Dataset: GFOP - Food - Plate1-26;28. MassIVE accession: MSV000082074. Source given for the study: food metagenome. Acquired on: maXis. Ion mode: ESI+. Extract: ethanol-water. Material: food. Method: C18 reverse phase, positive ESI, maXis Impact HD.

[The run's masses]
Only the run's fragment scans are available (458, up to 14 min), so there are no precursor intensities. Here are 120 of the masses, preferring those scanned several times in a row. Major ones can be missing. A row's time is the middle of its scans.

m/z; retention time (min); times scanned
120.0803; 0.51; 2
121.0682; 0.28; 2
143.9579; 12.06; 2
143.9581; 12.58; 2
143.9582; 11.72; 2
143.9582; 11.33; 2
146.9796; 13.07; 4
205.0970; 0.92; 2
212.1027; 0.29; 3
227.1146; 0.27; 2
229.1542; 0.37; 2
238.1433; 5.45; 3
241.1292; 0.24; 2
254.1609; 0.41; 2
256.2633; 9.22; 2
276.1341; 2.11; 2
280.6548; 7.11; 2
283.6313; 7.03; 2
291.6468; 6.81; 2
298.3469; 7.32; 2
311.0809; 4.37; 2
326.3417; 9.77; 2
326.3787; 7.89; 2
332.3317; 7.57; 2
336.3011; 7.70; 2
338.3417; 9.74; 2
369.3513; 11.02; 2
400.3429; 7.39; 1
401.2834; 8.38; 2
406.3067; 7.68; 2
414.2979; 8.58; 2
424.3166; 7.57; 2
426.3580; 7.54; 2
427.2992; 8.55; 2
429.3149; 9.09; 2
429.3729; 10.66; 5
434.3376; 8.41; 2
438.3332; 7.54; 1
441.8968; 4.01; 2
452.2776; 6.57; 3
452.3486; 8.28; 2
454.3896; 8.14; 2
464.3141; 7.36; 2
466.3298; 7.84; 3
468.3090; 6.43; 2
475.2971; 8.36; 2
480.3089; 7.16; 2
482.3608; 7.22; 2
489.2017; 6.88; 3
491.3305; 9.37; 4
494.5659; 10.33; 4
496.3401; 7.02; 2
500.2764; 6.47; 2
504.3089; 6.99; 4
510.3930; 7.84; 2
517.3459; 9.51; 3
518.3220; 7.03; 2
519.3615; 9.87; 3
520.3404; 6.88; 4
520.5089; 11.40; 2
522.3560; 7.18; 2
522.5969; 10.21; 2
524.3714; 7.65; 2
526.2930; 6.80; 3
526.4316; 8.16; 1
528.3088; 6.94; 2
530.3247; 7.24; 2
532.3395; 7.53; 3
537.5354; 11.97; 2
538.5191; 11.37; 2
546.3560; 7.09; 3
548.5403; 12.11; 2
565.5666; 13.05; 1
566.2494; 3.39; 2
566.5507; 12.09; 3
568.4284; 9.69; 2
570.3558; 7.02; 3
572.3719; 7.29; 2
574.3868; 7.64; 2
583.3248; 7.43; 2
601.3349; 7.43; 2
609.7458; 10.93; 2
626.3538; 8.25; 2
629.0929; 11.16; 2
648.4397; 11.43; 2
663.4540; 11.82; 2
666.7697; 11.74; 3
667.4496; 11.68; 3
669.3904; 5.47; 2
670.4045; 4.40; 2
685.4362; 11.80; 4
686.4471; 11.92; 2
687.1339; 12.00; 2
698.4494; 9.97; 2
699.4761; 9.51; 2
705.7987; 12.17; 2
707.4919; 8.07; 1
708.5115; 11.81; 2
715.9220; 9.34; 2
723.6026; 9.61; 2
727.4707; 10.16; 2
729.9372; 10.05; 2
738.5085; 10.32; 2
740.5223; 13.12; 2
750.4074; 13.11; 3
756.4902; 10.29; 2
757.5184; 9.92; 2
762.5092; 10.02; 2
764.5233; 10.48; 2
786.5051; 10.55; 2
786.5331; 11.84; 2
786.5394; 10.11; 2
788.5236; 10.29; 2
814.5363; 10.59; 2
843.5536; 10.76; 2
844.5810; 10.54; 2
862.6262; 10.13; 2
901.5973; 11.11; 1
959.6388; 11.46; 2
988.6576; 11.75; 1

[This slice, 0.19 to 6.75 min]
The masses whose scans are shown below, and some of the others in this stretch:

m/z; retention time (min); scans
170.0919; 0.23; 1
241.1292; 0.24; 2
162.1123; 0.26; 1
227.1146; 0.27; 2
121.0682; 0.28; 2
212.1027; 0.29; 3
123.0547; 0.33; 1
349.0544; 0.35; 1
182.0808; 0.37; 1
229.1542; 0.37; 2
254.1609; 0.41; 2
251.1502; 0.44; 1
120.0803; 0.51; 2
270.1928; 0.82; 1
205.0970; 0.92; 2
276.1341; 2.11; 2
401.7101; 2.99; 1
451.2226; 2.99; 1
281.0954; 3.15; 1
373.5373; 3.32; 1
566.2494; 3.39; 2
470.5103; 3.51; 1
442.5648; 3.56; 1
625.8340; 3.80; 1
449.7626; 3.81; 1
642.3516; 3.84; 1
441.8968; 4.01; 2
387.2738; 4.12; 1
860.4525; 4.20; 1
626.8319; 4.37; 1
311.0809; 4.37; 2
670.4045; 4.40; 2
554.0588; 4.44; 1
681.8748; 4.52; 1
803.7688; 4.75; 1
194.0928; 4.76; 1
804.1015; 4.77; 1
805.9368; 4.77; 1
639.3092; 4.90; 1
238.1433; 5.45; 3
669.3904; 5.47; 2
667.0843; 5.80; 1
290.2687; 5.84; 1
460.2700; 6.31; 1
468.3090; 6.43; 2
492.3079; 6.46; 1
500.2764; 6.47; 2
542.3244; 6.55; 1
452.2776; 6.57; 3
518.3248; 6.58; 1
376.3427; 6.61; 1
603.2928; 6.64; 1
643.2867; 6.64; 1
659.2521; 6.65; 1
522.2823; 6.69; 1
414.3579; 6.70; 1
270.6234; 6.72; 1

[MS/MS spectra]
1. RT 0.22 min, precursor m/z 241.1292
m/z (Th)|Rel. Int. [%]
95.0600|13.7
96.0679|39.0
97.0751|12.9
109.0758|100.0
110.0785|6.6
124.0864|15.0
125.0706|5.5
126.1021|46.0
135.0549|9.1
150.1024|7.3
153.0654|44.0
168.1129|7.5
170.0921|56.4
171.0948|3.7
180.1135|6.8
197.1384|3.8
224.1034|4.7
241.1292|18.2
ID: [M+H]+, C10H16N4O3, Cn1cncc1CC(NC(=O)CCN)C(=O)O, Anserine [level 2] Stereochemistry is not determined.
Peak formulas, by exact mass: 241.1292 = precursor | 197.1384 = C9H17N4O+ | 180.1135 = C9H14N3O+ | 170.0921 = C7H12N3O2+ | 168.1129 = C8H14N3O+ | 153.0654 = C7H9N2O2+ | 150.1024 = C8H12N3+ | 135.0549 = C7H7N2O+ | 126.1021 = C6H12N3+ | 125.0706 = C6H9N2O+ | 124.0864 = C6H10N3+ | 109.0758 = C6H9N2+ | 97.0751 = C5H9N2+ | 95.0600 = C5H7N2+

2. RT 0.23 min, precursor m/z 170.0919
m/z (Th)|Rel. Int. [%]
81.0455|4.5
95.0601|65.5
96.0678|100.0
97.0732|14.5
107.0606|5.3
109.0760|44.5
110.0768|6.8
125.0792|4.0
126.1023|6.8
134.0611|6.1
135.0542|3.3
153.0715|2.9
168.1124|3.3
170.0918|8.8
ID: 3-methylhistidine, C7H11N3O2, [M+H]+, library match (level 2). SMILES Cn1cncc1CC(N)C(=O)O.
Peak formulas, by exact mass: 170.0918 = precursor | 126.1023 = C6H12N3+ | 109.0760 = C6H9N2+ | 95.0601 = C5H7N2+

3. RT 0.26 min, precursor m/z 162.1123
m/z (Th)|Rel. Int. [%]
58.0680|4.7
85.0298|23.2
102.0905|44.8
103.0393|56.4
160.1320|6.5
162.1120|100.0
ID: The ion is C7H16NO3+. Confidence 0.92.
Peak formulas, by exact mass: 162.1120 = precursor | 103.0393 = C4H7O3+ | 102.0905 = C5H12NO+

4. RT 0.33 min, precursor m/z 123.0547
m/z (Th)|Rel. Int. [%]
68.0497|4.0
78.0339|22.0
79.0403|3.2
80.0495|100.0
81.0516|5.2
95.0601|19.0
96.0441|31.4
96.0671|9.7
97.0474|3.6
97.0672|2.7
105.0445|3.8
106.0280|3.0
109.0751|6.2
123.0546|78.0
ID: C6H7N2O+; most likely C6H6N2O as [M+H]+. No structure assigned. Confidence 0.99.
Peak formulas, by exact mass: 123.0546 = precursor | 96.0441 = C5H6NO+ | 95.0601 = C5H7N2+ | 80.0495 = C5H6N+ | 78.0339 = C5H4N+ | 68.0497 = C4H6N+
Structure candidates for C6H6N2O [M+H]+, most likely first: 4H-pyridine-4-carboxamide, NC(=O)C1C=C=NC=C1 0.19 | Nicotinamide, NC(=O)c1cccnc1 0.15 | other 0.66

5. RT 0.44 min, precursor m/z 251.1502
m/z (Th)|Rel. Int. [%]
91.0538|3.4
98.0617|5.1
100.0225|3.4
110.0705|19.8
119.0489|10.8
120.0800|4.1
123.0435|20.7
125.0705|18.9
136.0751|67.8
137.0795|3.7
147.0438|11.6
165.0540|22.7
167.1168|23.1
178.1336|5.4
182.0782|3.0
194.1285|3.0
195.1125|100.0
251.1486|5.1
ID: Best ion formula, uncertain: C12H19N4O2+. Confidence 0.86.
Peak formulas, by exact mass: 251.1486 = precursor | 195.1125 = C10H15N2O2+ | 178.1336 = C10H16N3+ | 167.1168 = C9H15N2O+ | 147.0438 = C9H7O2+ | 136.0751 = C8H10NO+ | 125.0705 = C6H9N2O+ | 123.0435 = C7H7O2+ | 120.0800 = C8H10N+ | 119.0489 = C8H7O+ | 110.0705 = C5H8N3+

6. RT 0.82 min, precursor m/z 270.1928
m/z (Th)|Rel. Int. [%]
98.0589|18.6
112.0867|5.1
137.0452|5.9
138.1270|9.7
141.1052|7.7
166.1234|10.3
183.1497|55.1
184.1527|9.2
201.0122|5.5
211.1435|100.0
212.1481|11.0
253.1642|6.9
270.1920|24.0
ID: C12H24N5O2+; most likely C12H23N5O2 as [M+H]+. No structure assigned. Confidence 0.96. Likely class: Carboxylic acids and derivatives.
Peak formulas, by exact mass: 270.1920 = precursor | 253.1642 = C12H21N4O2+ | 211.1435 = C11H19N2O2+ | 138.1270 = C9H16N+ | 137.0452 = C5H5N4O+ | 112.0867 = C5H10N3+ | 98.0589 = C5H8NO+
Structure candidates for C12H23N5O2 [M+H]+, most likely first: cyclo(L-Leu-Arg), CC(C)CC1NC(=O)C(CCCNC(=N)N)NC1=O 0.44 | CCC(C)C1NC(=O)C(CCCNC(=N)N)NC1=O (in silico) 0.07 | other 0.49

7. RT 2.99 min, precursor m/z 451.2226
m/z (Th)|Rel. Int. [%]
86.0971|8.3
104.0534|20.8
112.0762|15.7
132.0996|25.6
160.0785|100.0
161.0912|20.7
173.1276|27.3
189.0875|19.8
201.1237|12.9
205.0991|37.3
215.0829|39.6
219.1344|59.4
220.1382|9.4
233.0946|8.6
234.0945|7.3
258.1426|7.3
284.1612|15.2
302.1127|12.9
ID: C18H35N4O7S+; most likely C18H34N4O7S as [M+H]+. No structure assigned. Confidence 0.96.
Peak formulas, by exact mass: 234.0945 = C13H16NOS+ | 205.0991 = C8H17N2O2S+ | 201.1237 = C9H17N2O3+ | 173.1276 = C8H17N2O2+ | 161.0912 = C6H13N2O3+ | 160.0785 = C7H14NOS+ | 112.0762 = C6H10NO+ | 104.0534 = C4H10NS+ | 86.0971 = C5H12N+
Structure candidates for C18H34N4O7S [M+H]+, most likely first: CSCCC(N)C(=O)NC(C(=O)NC(CO)C(=O)NC(CC(C)C)C(=O)O)C(C)O (in silico) 0.12 | CCC(C)C(NC(=O)C(CO)NC(=O)C(NC(=O)C(N)CCSC)C(C)O)C(=O)O (in silico) 0.06 | other 0.82

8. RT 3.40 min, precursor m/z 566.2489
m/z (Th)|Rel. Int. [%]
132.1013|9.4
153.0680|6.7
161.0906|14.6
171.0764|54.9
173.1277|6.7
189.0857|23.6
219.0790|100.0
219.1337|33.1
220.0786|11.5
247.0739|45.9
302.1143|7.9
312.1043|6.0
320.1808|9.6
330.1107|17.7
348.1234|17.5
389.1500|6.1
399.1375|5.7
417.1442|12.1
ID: C22H40N5O10S+; most likely C22H39N5O10S as [M+H]+. No structure assigned. Confidence 0.99.
Peak formulas, by exact mass: 399.1375 = C17H23N2O9+ | 348.1234 = C15H24O7S+• | 330.1107 = C13H20N3O5S+ | 320.1808 = C13H26N3O6+ | 220.0786 = C12H14NOS+ | 219.1337 = C9H19N2O4+ | 189.0857 = C7H13N2O4+ | 173.1277 = C8H17N2O2+ | 171.0764 = C7H11N2O3+ | 153.0680 = C4H13N2O2S+ | 132.1013 = C6H14NO2+

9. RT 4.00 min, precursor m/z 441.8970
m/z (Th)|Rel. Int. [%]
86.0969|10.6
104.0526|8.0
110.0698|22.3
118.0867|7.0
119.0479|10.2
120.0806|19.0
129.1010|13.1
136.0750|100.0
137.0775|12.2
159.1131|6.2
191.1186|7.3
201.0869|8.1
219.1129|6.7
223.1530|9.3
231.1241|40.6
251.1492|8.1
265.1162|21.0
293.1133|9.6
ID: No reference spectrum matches. No formula scored well. Fragments with one fitting formula: 136.0750 C8H10NO+, 120.0806 C8H10N+. Possible markers: 136.0750 (tyrosine immonium), 120.0806 (phenylalanine immonium).

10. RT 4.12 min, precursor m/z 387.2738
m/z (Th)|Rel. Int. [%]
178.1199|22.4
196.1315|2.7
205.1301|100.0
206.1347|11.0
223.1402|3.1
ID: The ion is C20H36N4NaO2+. Confidence 0.98.
Peak formulas, by exact mass: 205.1301 = C10H18N2NaO+ | 178.1199 = C9H17NNaO+

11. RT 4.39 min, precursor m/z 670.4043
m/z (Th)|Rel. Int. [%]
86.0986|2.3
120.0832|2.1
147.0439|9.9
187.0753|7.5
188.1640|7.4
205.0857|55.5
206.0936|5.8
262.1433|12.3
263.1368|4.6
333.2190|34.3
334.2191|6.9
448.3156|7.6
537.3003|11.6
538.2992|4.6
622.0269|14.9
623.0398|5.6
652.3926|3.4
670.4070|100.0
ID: Best ion formula, uncertain: C37H56N3O8+. Confidence 0.59.
Peak formulas, by exact mass: 670.4070 = precursor | 652.3926 = C37H54N3O7+ | 537.3003 = C36H41O4+ | 448.3156 = C25H42N3O4+ | 262.1433 = C15H20NO3+ | 206.0936 = C12H14O3+• | 205.0857 = C12H13O3+ | 188.1640 = C10H22NO2+ | 187.0753 = C12H11O2+ | 147.0439 = C9H7O2+

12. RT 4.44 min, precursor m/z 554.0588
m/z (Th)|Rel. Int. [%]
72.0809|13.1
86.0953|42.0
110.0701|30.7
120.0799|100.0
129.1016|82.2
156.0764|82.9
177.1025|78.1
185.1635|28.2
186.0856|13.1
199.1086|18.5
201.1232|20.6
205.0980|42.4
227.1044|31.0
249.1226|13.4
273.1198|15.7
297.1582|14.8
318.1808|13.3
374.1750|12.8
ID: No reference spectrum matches. No formula scored well. Fragments with one fitting formula: 156.0764 C6H10N3O2+, 129.1016 C6H13N2O+, 120.0799 C8H10N+, 72.0809 C4H10N+. Possible markers: 120.0799 (phenylalanine immonium).

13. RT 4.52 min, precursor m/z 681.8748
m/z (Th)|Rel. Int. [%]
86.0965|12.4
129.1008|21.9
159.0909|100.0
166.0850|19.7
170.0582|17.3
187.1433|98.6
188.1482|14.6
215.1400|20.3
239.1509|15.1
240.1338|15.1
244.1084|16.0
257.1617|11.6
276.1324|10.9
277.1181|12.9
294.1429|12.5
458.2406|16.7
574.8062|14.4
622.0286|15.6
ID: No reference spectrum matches. No formula scored well. Fragments with one fitting formula: 159.0909 C10H11N2+, 86.0965 C5H12N+. Possible markers: 159.0909 (tryptophan immonium).

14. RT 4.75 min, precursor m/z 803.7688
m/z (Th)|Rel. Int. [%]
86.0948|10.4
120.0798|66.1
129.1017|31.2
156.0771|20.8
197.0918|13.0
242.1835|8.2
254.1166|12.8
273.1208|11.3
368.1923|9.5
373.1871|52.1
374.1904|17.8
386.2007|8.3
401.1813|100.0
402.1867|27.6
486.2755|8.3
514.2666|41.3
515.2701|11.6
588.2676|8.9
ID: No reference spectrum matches. No formula scored well. Fragments with one fitting formula: 129.1017 C6H13N2O+, 120.0798 C8H10N+. Possible markers: 120.0798 (phenylalanine immonium).

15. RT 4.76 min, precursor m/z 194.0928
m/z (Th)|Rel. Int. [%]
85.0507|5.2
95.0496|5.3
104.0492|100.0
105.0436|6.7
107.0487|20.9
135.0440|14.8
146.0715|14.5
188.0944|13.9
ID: The ion is C9H12N3O2+. Confidence 0.96.
Peak formulas, by exact mass: 146.0715 = C8H8N3+ | 135.0440 = C8H7O2+ | 107.0487 = C7H7O+ | 105.0436 = C6H5N2+ | 104.0492 = C7H6N+ | 95.0496 = C6H7O+
Structure candidates for C9H11N3O2 [M+H]+, most likely first: 2-(diaminomethylideneamino)-2-phenylacetic acid, NC(N)=NC(C(=O)O)c1ccccc1 0.15 | other 0.85

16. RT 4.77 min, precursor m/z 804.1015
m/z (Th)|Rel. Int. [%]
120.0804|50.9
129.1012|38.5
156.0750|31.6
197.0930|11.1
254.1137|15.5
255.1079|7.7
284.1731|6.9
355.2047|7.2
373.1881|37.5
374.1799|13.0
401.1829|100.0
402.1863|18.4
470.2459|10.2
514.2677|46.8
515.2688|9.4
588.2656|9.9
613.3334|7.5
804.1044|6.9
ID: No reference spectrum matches. No formula scored well. Fragments with one fitting formula: 120.0804 C8H10N+. Possible markers: 120.0804 (phenylalanine immonium).

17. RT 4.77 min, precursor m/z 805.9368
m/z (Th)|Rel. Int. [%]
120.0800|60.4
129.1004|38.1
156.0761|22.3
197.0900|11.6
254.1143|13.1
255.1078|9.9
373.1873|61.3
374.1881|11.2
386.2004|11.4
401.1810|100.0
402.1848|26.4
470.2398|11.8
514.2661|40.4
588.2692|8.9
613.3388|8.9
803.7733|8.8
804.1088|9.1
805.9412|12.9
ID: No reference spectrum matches. No formula scored well. Fragments with one fitting formula: 156.0761 C6H10N3O2+, 120.0800 C8H10N+. Possible markers: 120.0800 (phenylalanine immonium).

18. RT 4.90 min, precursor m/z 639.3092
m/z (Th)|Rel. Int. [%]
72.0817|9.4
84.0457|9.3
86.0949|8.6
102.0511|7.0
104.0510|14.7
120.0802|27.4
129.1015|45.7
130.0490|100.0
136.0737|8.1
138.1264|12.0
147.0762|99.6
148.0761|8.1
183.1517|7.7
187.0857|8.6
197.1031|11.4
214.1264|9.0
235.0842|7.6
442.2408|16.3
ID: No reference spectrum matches. No formula scored well. Fragments with one fitting formula: 147.0762 C5H11N2O3+, 130.0490 C5H8NO3+, 120.0802 C8H10N+. Possible markers: 120.0802 (phenylalanine immonium).

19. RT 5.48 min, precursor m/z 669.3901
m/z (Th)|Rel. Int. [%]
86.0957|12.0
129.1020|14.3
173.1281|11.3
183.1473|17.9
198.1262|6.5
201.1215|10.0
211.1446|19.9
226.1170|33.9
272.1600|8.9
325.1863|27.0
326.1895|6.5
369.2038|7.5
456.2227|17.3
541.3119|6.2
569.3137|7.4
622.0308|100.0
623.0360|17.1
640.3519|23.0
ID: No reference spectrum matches. No formula scored well. Fragments with one fitting formula: 173.1281 C8H17N2O2+, 129.1020 C6H13N2O+, 86.0957 C5H12N+.

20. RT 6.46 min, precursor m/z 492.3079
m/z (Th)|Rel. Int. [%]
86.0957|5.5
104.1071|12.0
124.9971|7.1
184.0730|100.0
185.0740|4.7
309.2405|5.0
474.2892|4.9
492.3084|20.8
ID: Fragments are those of a lysophosphatidylcholine. Mass fits LPC 16:2, C24H46NO7P, as [M+H]+.
Peak formulas, by exact mass: 492.3084 = precursor | 309.2405 = C19H33O3+ | 184.0730 = C5H15NO4P+ | 104.1071 = C5H14NO+ | 86.0957 = C5H12N+

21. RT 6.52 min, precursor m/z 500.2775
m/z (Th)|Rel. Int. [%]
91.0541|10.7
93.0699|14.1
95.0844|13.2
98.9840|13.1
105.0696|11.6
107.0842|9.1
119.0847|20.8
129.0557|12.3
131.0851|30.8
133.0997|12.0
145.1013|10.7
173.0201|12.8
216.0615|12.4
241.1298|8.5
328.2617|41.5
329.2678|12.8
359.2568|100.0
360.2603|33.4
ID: Level 3: LPE 20:5 | C25H42NO7P | [M+H]+. The chain is known only by its carbons and double bonds.
Peak formulas, by exact mass: 359.2568 = C23H35O3+ | 328.2617 = C22H34NO+ | 173.0201 = C3H10O6P+ | 145.1013 = C11H13+ | 131.0851 = C10H11+ | 119.0847 = C9H11+ | 105.0696 = C8H9+ | 98.9840 = H4O4P+ | 95.0844 = C7H11+ | 93.0699 = C7H9+ | 91.0541 = C7H7+

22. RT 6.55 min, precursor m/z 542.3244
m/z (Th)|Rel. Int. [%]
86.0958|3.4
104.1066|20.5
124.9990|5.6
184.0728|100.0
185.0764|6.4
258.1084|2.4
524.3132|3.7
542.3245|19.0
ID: [M+H]+ of LPC 20:5, C28H48NO7P (rule-based lipid annotation). Double-bond position and branching are not determined.
Peak formulas, by exact mass: 542.3245 = precursor | 184.0728 = C5H15NO4P+ | 124.9990 = C2H6O4P+ | 104.1066 = C5H14NO+

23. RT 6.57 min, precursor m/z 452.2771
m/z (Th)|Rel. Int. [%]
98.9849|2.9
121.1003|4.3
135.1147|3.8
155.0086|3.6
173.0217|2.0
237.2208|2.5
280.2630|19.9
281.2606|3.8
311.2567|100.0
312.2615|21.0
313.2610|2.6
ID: lysophosphatidylethanolamine; LPE 16:1; C21H42NO7P; [M+H]+.
Peak formulas, by exact mass: 311.2567 = C19H35O3+ | 280.2630 = C18H34NO+ | 121.1003 = C9H13+

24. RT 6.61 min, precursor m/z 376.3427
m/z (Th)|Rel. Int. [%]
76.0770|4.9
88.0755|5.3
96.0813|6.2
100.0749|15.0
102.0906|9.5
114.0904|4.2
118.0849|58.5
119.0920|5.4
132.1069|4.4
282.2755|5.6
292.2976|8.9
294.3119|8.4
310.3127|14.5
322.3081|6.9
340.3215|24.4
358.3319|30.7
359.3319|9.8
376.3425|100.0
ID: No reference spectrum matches. No formula scored well. Neutral losses: H2O to 358.3319. Fragments with one fitting formula: 88.0755 C4H10NO+.

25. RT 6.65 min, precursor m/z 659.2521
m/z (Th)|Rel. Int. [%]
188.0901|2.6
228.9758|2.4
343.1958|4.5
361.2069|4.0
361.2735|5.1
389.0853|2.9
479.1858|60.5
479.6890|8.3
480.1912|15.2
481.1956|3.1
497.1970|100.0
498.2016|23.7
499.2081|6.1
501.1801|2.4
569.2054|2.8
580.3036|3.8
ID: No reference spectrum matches. No formula scored well. Neutral losses: C6H10O5 to 497.1970, C6H12O6 to 479.1858.

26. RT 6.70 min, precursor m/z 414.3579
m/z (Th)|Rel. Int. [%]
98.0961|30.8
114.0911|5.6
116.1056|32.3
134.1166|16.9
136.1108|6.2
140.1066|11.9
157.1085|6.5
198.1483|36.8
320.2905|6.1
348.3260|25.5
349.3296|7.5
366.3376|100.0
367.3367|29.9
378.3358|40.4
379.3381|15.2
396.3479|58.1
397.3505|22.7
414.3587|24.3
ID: The ion is C24H48NO4+.

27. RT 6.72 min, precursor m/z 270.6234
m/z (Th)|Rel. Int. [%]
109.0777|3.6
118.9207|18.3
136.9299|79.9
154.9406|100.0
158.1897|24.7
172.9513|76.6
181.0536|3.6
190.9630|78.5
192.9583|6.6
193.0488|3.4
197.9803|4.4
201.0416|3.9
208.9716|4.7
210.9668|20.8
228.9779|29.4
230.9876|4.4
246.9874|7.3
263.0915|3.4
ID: Reads as inorganic or metal-containing ion. Confidence 0.80.

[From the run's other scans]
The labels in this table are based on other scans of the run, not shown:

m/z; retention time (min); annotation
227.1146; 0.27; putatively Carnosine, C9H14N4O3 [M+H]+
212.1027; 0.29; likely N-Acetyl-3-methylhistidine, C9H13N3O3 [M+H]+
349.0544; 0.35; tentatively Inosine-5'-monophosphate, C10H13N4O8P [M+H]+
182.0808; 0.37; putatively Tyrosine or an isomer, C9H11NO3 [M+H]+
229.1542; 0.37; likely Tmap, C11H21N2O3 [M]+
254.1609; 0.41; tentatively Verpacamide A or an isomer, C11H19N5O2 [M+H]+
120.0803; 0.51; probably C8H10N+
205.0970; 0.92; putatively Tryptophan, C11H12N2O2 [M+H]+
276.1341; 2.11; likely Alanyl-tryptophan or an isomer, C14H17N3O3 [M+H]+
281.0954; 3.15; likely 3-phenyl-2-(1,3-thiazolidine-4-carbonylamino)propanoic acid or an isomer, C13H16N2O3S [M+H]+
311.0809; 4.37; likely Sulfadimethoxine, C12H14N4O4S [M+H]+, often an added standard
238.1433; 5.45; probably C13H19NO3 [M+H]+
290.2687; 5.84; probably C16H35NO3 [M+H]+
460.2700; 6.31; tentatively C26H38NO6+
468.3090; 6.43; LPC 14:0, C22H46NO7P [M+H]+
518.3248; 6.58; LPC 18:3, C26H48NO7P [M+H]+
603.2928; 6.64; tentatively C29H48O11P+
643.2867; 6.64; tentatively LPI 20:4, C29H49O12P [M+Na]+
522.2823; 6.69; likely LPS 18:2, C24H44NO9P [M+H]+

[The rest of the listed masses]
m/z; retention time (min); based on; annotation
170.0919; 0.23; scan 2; putatively 3-methylhistidine, C7H11N3O2 [M+H]+
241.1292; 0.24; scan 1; putatively Anserine, C10H16N4O3 [M+H]+
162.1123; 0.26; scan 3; C7H16NO3+
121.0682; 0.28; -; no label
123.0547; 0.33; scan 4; probably C6H6N2O [M+H]+
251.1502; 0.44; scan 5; tentatively C12H19N4O2+
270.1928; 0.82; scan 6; probably C12H23N5O2 [M+H]+
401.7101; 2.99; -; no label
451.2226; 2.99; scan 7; probably C18H34N4O7S [M+H]+
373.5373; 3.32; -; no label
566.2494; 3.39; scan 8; probably C22H39N5O10S [M+H]+
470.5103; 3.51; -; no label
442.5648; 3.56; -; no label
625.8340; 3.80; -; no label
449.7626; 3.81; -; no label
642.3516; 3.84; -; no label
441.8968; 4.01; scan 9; no label
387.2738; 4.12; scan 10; C20H36N4NaO2+
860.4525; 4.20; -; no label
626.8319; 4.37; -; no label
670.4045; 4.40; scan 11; tentatively C37H56N3O8+
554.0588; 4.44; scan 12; no label
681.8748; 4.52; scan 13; no label
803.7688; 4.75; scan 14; no label
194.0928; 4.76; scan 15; C9H12N3O2+
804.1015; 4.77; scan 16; no label
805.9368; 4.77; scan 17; no label
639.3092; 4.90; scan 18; no label
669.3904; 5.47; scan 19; no label
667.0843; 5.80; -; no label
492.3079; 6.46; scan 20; LPC 16:2, C24H46NO7P [M+H]+
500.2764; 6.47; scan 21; LPE 20:5, C25H42NO7P [M+H]+
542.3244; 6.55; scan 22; LPC 20:5, C28H48NO7P [M+H]+
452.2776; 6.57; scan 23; LPE 16:1, C21H42NO7P [M+H]+
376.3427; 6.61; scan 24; no label
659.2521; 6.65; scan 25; no label
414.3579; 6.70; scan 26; probably C24H48NO4+
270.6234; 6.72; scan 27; probably an inorganic or metal-containing ion